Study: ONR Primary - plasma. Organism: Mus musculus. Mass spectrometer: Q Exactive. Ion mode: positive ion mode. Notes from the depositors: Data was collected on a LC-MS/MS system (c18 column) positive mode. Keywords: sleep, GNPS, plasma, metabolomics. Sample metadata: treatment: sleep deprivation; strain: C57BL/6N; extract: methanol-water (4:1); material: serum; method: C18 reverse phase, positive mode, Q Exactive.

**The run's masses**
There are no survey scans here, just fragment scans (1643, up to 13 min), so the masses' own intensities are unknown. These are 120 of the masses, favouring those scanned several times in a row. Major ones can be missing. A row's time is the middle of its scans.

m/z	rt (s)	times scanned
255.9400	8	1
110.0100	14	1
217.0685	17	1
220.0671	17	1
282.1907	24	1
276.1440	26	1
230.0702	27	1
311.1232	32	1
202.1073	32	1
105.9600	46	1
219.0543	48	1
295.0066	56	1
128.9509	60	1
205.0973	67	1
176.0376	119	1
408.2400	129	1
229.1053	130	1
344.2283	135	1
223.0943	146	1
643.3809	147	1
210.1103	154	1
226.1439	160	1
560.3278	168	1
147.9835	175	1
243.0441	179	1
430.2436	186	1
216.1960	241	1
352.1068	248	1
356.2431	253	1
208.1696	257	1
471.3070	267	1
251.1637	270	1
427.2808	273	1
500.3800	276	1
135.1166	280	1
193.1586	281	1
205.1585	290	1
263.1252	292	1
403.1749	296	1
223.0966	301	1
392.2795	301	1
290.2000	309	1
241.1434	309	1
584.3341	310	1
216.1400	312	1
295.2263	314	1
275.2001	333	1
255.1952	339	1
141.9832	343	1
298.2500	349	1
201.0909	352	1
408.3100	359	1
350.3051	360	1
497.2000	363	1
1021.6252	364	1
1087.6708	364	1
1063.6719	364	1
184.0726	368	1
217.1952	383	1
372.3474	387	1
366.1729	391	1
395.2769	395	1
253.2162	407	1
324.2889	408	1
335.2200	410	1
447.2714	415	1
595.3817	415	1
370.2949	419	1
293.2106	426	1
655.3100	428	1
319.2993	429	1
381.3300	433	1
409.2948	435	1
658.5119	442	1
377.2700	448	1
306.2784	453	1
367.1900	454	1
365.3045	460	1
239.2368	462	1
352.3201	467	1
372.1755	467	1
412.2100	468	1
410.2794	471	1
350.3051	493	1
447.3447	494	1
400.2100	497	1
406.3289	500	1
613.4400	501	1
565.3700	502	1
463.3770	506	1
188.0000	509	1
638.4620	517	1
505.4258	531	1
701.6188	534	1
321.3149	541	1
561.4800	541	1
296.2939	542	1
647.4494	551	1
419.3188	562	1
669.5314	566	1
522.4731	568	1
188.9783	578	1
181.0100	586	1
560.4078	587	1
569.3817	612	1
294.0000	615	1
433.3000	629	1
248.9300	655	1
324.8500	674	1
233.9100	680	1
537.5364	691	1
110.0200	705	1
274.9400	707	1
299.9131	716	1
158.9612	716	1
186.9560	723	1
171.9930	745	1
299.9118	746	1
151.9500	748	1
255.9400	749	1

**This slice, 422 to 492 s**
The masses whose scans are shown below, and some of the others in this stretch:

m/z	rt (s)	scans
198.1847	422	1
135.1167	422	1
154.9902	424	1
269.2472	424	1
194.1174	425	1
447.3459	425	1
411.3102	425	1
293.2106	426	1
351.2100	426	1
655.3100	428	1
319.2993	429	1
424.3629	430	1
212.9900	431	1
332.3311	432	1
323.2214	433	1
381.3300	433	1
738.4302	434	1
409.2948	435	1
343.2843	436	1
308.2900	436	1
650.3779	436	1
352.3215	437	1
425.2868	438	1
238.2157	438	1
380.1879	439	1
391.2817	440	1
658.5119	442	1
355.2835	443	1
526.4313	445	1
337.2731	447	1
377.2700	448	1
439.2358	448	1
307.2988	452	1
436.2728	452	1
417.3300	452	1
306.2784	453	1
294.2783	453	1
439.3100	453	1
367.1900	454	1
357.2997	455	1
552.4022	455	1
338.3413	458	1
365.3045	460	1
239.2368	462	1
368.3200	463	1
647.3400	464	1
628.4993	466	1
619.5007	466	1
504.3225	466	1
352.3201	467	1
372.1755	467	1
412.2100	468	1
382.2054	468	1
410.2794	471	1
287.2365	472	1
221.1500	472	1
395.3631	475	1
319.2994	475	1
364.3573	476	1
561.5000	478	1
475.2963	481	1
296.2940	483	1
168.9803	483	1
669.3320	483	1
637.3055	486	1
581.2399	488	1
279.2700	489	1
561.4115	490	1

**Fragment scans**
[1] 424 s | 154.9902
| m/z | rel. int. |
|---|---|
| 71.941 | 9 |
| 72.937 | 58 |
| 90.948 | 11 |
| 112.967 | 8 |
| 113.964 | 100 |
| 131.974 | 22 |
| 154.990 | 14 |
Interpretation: Likely inorganic or metal-containing ion. Estimated probability 0.80.

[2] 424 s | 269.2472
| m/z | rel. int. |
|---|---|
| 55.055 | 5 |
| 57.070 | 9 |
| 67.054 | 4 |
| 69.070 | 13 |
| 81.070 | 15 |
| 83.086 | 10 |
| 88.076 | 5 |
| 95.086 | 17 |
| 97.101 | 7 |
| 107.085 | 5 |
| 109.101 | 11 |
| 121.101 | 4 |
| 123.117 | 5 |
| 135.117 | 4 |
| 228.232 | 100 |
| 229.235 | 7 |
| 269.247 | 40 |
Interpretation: Composition C17H33O2+; not identified further.

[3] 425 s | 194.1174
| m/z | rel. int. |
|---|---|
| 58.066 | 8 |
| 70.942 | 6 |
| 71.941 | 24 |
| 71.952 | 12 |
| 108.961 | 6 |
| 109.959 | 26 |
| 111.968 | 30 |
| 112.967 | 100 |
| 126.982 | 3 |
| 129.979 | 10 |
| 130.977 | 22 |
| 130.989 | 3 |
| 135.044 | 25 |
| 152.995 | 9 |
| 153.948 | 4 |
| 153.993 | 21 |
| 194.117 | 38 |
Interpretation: Composition C11H16NO2+; not identified further. A better scan would help confirm this. Much of the strong signal is not assigned to this ion.

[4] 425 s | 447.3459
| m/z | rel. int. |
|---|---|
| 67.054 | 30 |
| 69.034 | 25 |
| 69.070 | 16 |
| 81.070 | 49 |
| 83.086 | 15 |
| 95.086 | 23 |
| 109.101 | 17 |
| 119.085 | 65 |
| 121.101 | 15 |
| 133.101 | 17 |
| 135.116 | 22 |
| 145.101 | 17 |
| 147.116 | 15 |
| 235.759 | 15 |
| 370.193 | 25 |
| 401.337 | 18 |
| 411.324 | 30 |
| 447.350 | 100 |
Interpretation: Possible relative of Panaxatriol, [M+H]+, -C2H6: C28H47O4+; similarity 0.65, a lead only. Candidate ion formulas, none certain: C28H47O4+, score 0.90. Under C28H47O4+: fragments: 411.324 C28H43O2+, 147.116 C11H15+, 145.101 C11H13+, 135.116 C10H15+, 133.101 C10H13+, 121.101 C9H13+, 119.085 C9H11+, 109.101 C8H13+, 95.086 C7H11+, 83.086 C6H11+, 81.070 C6H9+, 69.070 C5H9+, 69.034 C4H5O+, 67.054 C5H7+. Neutral losses: 2 H2O to 411.324.

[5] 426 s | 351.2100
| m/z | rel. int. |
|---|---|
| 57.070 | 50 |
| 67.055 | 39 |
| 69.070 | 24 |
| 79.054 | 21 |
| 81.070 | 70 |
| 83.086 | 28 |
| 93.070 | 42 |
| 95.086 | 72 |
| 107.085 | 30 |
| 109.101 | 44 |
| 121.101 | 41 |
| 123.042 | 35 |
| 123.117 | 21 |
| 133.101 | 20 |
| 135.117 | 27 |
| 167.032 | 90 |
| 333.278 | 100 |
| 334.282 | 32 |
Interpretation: Low-mass fragments fit 135.117 C10H15+, 133.101 C10H13+, 123.117 C9H15+, 121.101 C9H13+, 109.101 C8H13+, 107.085 C8H11+, 95.086 C7H11+, 93.070 C7H9+, 83.086 C6H11+, 81.070 C6H9+, 79.054 C6H7+, 69.070 C5H9+, 67.055 C5H7+, 57.070 C4H9+.

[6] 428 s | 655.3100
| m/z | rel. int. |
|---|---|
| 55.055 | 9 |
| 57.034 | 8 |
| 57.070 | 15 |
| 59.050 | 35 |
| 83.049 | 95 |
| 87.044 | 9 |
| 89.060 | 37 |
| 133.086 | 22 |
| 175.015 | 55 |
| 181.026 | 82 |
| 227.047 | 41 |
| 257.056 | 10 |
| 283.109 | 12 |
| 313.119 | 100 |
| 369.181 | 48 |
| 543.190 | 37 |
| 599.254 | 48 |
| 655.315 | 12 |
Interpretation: Candidate ion formulas, none certain: C29H52O14P+, score 0.53. Top candidate: [M+H]+ of C29H51O14P. Under C29H52O14P+: assigned product ions: 369.181 C19H30O5P+, 313.119 C15H22O5P+, 283.109 C14H20O4P+, 257.056 C11H14O5P+, 227.047 C10H12O4P+, 181.026 C5H10O5P+, 175.015 C6H8O4P+, 133.086 C6H13O3+, 89.060 C4H9O2+, 87.044 C4H7O2+, 83.049 C5H7O+, 59.050 C3H7O+, 57.070 C4H9+, 57.034 C3H5O+, 55.055 C4H7+.

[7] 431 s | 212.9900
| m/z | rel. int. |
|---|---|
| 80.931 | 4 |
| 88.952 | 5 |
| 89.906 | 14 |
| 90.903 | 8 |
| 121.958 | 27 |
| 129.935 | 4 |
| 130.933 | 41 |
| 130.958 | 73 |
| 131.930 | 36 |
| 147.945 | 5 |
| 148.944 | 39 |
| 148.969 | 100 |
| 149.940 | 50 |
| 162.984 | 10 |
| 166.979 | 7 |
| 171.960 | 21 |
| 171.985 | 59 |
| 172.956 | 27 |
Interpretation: Likely inorganic or metal-containing ion. Estimated probability 0.80.

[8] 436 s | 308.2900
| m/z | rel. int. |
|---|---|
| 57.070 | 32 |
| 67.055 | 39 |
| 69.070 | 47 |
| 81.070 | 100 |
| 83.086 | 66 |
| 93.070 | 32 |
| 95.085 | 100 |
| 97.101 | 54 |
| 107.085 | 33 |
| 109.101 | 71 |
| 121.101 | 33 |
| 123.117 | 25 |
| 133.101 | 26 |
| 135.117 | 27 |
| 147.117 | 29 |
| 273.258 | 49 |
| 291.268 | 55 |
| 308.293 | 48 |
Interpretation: Low-mass fragments fit 107.085 C8H11+, 97.101 C7H13+, 95.085 C7H11+, 93.070 C7H9+, 83.086 C6H11+, 81.070 C6H9+, 69.070 C5H9+, 67.055 C5H7+, 57.070 C4H9+.

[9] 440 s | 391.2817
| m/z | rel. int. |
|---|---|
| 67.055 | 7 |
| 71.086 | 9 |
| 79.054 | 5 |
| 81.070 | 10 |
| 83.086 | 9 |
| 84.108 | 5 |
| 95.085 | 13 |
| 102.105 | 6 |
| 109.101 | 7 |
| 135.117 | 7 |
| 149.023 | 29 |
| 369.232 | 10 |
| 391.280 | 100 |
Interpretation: Low-mass fragments fit 135.117 C10H15+, 109.101 C8H13+, 95.085 C7H11+, 83.086 C6H11+, 81.070 C6H9+, 79.054 C6H7+, 71.086 C5H11+, 67.055 C5H7+.

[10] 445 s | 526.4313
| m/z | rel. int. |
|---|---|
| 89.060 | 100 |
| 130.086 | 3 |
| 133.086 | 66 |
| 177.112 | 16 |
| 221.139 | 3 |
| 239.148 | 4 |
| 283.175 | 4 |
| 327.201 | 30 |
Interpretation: Likely formula C27H56O8 ([M+NH4]+, ion C27H60NO8+). Estimated probability 0.99. Likely class: Organooxygen compounds.
Peak formulas, by exact mass:
- 327.201: C14H31O8+ (loss of C13H29N)
Possible structures for C27H56O8 [M+NH4]+ (probability):
- CCCCCCCCCCCCCOCCOCCOCCOCCOCCOCCOCCO 0.19
- CCCCCCCCCCCC(C)OCCOCCOCCOCCOCCOCCOCCO (in silico) 0.10
- none of these 0.71

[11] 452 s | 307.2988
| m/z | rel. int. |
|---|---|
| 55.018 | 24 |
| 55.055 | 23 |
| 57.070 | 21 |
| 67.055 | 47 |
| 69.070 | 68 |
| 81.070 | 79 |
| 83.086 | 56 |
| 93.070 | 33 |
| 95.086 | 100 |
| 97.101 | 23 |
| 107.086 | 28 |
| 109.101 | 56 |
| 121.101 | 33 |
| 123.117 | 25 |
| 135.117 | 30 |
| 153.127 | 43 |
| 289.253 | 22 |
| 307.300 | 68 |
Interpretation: Composition C21H39O+; not identified further. Estimated probability 0.99.
Peak formulas, by exact mass:
- 307.300: C21H39O+ precursor
- 153.127: C10H17O+ (loss of C11H22)
- 135.117: C10H15+ (loss of C11H24O)
- 123.117: C9H15+ (loss of C12H24O)
- 121.101: C9H13+ (loss of C12H26O)
- 109.101: C8H13+ (loss of C13H26O)
- 107.086: C8H11+
- 97.101: C7H13+
- 95.086: C7H11+
- 93.070: C7H9+
- 83.086: C6H11+
- 81.070: C6H9+
- 69.070: C5H9+
- 67.055: C5H7+
- 57.070: C4H9+
- 55.055: C4H7+
- 55.018: C3H3O+

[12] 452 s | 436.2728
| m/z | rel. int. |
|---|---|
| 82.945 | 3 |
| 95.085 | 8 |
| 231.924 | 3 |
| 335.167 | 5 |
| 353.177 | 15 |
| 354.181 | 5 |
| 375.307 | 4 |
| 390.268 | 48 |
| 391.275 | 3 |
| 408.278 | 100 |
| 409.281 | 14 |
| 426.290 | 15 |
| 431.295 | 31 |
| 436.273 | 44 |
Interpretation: Neutral losses: CO to 408.278, CH2O2 to 390.268. Low-mass fragments fit 95.085 C7H11+.

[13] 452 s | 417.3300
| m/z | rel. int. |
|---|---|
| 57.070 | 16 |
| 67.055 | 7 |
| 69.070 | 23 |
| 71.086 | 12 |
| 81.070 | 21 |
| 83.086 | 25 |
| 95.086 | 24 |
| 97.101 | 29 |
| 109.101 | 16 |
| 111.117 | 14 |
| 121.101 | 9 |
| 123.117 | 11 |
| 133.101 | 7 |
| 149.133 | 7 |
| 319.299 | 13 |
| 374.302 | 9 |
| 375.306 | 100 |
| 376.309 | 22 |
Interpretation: Low-mass fragments fit 149.133 C11H17+, 133.101 C10H13+, 123.117 C9H15+, 121.101 C9H13+, 111.117 C8H15+, 109.101 C8H13+, 97.101 C7H13+, 95.086 C7H11+, 83.086 C6H11+, 81.070 C6H9+, 71.086 C5H11+, 69.070 C5H9+, 67.055 C5H7+, 57.070 C4H9+.

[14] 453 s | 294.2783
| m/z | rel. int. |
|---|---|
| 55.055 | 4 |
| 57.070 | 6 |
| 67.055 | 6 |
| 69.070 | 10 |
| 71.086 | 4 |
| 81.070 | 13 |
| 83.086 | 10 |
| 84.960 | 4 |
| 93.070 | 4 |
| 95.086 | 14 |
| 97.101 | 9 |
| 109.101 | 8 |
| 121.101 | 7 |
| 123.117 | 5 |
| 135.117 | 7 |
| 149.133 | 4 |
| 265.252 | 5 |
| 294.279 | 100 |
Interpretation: Composition C19H36NO+; not identified further. Estimated probability 1.00.
Peak formulas, by exact mass:
- 294.279: C19H36NO+ precursor
- 265.252: C18H33O+ (loss of CH3N)
- 149.133: C11H17+ (loss of C8H19NO)
- 135.117: C10H15+ (loss of C9H21NO)
- 123.117: C9H15+ (loss of C10H21NO)
- 121.101: C9H13+ (loss of C10H23NO)
- 109.101: C8H13+ (loss of C11H23NO)
- 97.101: C7H13+ (loss of C12H23NO)
- 95.086: C7H11+ (loss of C12H25NO)
- 93.070: C7H9+
- 83.086: C6H11+
- 81.070: C6H9+
- 71.086: C5H11+
- 69.070: C5H9+
- 67.055: C5H7+
- 57.070: C4H9+
- 55.055: C4H7+

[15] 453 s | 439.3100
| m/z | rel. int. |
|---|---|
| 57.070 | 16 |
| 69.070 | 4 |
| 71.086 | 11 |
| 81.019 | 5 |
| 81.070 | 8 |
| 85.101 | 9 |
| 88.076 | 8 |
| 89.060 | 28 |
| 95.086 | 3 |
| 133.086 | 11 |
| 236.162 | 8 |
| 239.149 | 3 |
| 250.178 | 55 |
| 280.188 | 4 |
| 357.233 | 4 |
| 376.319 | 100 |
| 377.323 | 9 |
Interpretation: Low-mass fragments fit 133.086 C6H13O3+, 89.060 C4H9O2+, 88.076 C4H10NO+, 85.101 C6H13+, 81.070 C6H9+, 71.086 C5H11+, 57.070 C4H9+.

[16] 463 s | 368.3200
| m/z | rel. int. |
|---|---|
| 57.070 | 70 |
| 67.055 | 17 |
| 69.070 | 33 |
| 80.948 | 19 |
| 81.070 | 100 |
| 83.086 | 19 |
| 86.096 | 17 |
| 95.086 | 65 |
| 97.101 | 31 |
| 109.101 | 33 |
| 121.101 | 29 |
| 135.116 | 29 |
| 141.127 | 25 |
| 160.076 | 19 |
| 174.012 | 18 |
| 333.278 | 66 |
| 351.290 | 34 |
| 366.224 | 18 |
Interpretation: Low-mass fragments fit 141.127 C9H17O+, 135.116 C10H15+, 121.101 C9H13+, 109.101 C8H13+, 97.101 C7H13+, 95.086 C7H11+, 86.096 C5H12N+, 83.086 C6H11+, 81.070 C6H9+, 69.070 C5H9+, 67.055 C5H7+, 57.070 C4H9+.

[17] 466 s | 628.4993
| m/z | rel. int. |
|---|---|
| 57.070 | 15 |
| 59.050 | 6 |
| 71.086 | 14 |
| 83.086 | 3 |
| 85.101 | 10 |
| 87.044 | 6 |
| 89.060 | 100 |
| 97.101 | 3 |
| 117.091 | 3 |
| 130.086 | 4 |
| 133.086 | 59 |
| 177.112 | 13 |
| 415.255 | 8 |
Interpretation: Level 3: related to the [M+NH4]+ ion of Polidocanol, CCCCCCCCCCCCOCCOCCOCCOCCOCCOCCOCCOCCOCCO, with +C2H4 (+28.0313 Da). Likely C32H66O10, observed as [M+NH4]+. Most simply C2H4 more (chain two carbons longer, or two methyls), position undetermined. The scaffold is a hypothesis.
Peak formulas, by exact mass:
- 415.255: C18H39O10+
- 177.112: C8H17O4+
- 133.086: C6H13O3+
- 117.091: C6H13O2+
- 97.101: C7H13+
- 89.060: C4H9O2+
- 87.044: C4H7O2+
- 85.101: C6H13+
- 83.086: C6H11+
- 71.086: C5H11+
- 57.070: C4H9+

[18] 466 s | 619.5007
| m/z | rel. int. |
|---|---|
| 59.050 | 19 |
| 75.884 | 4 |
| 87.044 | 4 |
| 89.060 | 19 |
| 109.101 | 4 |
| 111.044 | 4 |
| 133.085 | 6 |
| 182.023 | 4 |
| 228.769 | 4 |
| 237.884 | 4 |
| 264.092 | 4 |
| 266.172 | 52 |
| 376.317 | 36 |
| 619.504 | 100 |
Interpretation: Low-mass fragments fit 111.044 C6H7O2+, 109.101 C8H13+, 89.060 C4H9O2+, 87.044 C4H7O2+, 59.050 C3H7O+.

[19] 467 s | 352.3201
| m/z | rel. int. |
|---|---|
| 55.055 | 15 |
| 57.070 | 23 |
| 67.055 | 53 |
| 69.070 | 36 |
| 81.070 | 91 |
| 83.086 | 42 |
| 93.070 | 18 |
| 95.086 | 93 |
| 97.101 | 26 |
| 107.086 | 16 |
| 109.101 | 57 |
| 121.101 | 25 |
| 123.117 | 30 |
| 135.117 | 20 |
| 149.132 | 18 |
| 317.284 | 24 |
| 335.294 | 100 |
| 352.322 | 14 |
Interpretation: Likely formula C22H38O2 ([M+NH4]+, ion C22H42NO2+). Estimated probability 0.75.
Peak formulas, by exact mass:
- 352.322: C22H42NO2+ precursor
- 335.294: C22H39O2+ (loss of NH3)
- 317.284: C22H37O+ (loss of H2O + NH3)
- 149.132: C11H17+
- 135.117: C10H15+
- 123.117: C9H15+
- 121.101: C9H13+
- 109.101: C8H13+
- 107.086: C8H11+
- 97.101: C7H13+
- 95.086: C7H11+
- 93.070: C7H9+
- 83.086: C6H11+
- 81.070: C6H9+
- 69.070: C5H9+
- 67.055: C5H7+
- 57.070: C4H9+
- 55.055: C4H7+

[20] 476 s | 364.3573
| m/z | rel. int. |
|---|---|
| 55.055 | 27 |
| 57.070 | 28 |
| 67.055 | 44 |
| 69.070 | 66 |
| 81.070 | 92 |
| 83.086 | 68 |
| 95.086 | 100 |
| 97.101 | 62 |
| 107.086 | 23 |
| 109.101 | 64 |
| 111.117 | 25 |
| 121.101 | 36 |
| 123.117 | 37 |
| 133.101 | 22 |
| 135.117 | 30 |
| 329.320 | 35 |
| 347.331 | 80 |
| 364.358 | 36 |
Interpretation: Composition C24H46NO+; not identified further. Estimated probability 1.00.
Peak formulas, by exact mass:
- 364.358: C24H46NO+ precursor
- 347.331: C24H43O+ (loss of NH3)
- 329.320: C24H41+ (loss of H2O + NH3)
- 135.117: C10H15+
- 133.101: C10H13+
- 123.117: C9H15+
- 121.101: C9H13+
- 111.117: C8H15+
- 109.101: C8H13+
- 107.086: C8H11+
- 97.101: C7H13+
- 95.086: C7H11+
- 83.086: C6H11+
- 81.070: C6H9+
- 69.070: C5H9+
- 67.055: C5H7+
- 57.070: C4H9+
- 55.055: C4H7+

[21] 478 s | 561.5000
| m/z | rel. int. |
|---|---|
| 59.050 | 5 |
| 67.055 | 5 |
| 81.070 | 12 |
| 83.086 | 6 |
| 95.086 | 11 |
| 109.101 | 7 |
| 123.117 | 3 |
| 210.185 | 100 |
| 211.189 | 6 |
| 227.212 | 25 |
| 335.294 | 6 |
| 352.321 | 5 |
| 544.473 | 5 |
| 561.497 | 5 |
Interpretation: Best ion formula, uncertain: C35H65N2O3+. Estimated probability 0.84.
Peak formulas, by exact mass:
- 561.497: C35H65N2O3+ precursor
- 544.473: C35H62NO3+ (loss of NH3)
- 352.321: C22H42NO2+
- 335.294: C22H39O2+
- 227.212: C13H27N2O+
- 210.185: C13H24NO+
- 109.101: C8H13+
- 95.086: C7H11+
- 83.086: C6H11+
- 81.070: C6H9+
- 67.055: C5H7+
- 59.050: C3H7O+

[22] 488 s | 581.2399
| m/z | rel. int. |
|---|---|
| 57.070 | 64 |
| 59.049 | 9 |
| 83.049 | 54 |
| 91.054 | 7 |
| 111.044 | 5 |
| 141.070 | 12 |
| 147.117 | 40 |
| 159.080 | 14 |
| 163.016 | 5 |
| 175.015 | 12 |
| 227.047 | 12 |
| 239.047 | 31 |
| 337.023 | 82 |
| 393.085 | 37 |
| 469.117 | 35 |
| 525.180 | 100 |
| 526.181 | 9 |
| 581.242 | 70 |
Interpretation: Low-mass fragments fit 147.117 C11H15+, 141.070 C11H9+, 91.054 C7H7+, 83.049 C5H7O+, 59.049 C3H7O+, 57.070 C4H9+.

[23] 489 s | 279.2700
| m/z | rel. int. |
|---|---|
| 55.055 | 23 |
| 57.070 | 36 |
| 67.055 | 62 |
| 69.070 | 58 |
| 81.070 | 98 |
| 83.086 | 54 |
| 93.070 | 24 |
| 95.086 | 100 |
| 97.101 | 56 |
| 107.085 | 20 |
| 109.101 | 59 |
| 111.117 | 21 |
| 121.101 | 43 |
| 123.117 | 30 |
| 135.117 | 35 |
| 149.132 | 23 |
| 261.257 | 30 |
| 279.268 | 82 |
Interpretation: Composition C19H35O+; not identified further. Estimated probability 1.00.
Peak formulas, by exact mass:
- 279.268: C19H35O+ precursor
- 261.257: C19H33+ (loss of H2O)
- 149.132: C11H17+ (loss of C8H18O)
- 135.117: C10H15+ (loss of C9H20O)
- 123.117: C9H15+ (loss of C10H20O)
- 121.101: C9H13+ (loss of C10H22O)
- 111.117: C8H15+ (loss of C11H20O)
- 109.101: C8H13+ (loss of C11H22O)
- 107.085: C8H11+ (loss of C11H24O)
- 97.101: C7H13+ (loss of C12H22O)
- 95.086: C7H11+ (loss of C12H24O)
- 93.070: C7H9+ (loss of C12H26O)
- 83.086: C6H11+ (loss of C13H24O)
- 81.070: C6H9+ (loss of C13H26O)
- 69.070: C5H9+
- 67.055: C5H7+
- 57.070: C4H9+
- 55.055: C4H7+

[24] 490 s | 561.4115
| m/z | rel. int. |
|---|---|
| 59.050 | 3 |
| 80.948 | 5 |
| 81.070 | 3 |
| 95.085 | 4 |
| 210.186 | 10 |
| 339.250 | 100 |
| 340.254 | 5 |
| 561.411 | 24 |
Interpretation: Likely formula C32H58O6 ([M+Na]+, ion C32H58NaO6+). Estimated probability 0.93.
Peak formulas, by exact mass:
- 561.411: C32H58NaO6+ precursor
- 339.250: C18H36NaO4+

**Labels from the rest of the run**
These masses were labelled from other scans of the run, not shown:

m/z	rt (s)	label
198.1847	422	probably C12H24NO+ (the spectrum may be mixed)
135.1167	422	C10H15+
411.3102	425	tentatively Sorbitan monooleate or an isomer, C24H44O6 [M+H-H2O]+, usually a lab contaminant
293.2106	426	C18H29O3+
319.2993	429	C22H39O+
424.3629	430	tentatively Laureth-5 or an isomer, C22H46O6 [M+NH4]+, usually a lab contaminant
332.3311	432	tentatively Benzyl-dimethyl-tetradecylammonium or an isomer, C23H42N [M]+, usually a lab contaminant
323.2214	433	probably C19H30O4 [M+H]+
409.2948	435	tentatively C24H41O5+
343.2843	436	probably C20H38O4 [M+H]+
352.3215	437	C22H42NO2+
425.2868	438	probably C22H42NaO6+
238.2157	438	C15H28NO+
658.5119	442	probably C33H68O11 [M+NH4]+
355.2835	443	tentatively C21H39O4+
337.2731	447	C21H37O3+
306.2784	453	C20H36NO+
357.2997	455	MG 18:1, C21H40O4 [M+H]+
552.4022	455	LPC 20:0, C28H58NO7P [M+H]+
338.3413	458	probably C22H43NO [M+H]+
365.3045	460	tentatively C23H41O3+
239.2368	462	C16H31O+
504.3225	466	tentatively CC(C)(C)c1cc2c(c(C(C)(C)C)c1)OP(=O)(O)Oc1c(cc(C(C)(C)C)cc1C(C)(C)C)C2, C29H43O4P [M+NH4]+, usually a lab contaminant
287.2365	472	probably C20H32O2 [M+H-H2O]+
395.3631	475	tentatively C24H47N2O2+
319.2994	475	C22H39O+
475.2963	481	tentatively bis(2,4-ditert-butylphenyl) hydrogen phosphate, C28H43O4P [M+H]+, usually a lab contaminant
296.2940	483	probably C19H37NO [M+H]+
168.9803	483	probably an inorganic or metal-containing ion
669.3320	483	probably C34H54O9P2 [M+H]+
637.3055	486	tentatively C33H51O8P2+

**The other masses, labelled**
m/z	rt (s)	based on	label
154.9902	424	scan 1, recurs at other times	probably an inorganic or metal-containing ion (perhaps background, or a peak's tail)
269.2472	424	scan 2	probably C17H33O2+
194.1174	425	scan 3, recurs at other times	probably C11H16NO2+ (the spectrum may be mixed) (perhaps background, or a peak's tail)
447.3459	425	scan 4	unassigned
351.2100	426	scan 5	unassigned
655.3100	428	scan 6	unassigned
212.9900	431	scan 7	probably an inorganic or metal-containing ion
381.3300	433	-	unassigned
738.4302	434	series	probably an ethoxylated polymer, one of a series with steps of C2H4O
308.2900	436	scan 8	unassigned
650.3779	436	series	probably an ethoxylated polymer, one of a series with steps of C2H4O
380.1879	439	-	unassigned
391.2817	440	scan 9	unassigned
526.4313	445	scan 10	probably C27H56O8 [M+NH4]+
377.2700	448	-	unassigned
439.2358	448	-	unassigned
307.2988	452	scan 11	C21H39O+
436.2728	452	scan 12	unassigned
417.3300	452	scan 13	unassigned
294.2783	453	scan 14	C19H36NO+
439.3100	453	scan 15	unassigned
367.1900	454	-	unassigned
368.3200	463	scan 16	unassigned
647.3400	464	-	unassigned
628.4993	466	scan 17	probably C32H66O10 [M+NH4]+
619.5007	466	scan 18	unassigned
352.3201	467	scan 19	probably C22H38O2 [M+NH4]+
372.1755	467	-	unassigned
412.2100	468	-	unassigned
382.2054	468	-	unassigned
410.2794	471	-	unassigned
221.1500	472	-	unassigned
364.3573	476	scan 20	C24H46NO+
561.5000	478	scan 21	tentatively C35H65N2O3+
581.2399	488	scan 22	unassigned
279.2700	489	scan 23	C19H35O+
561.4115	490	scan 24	probably C32H58O6 [M+Na]+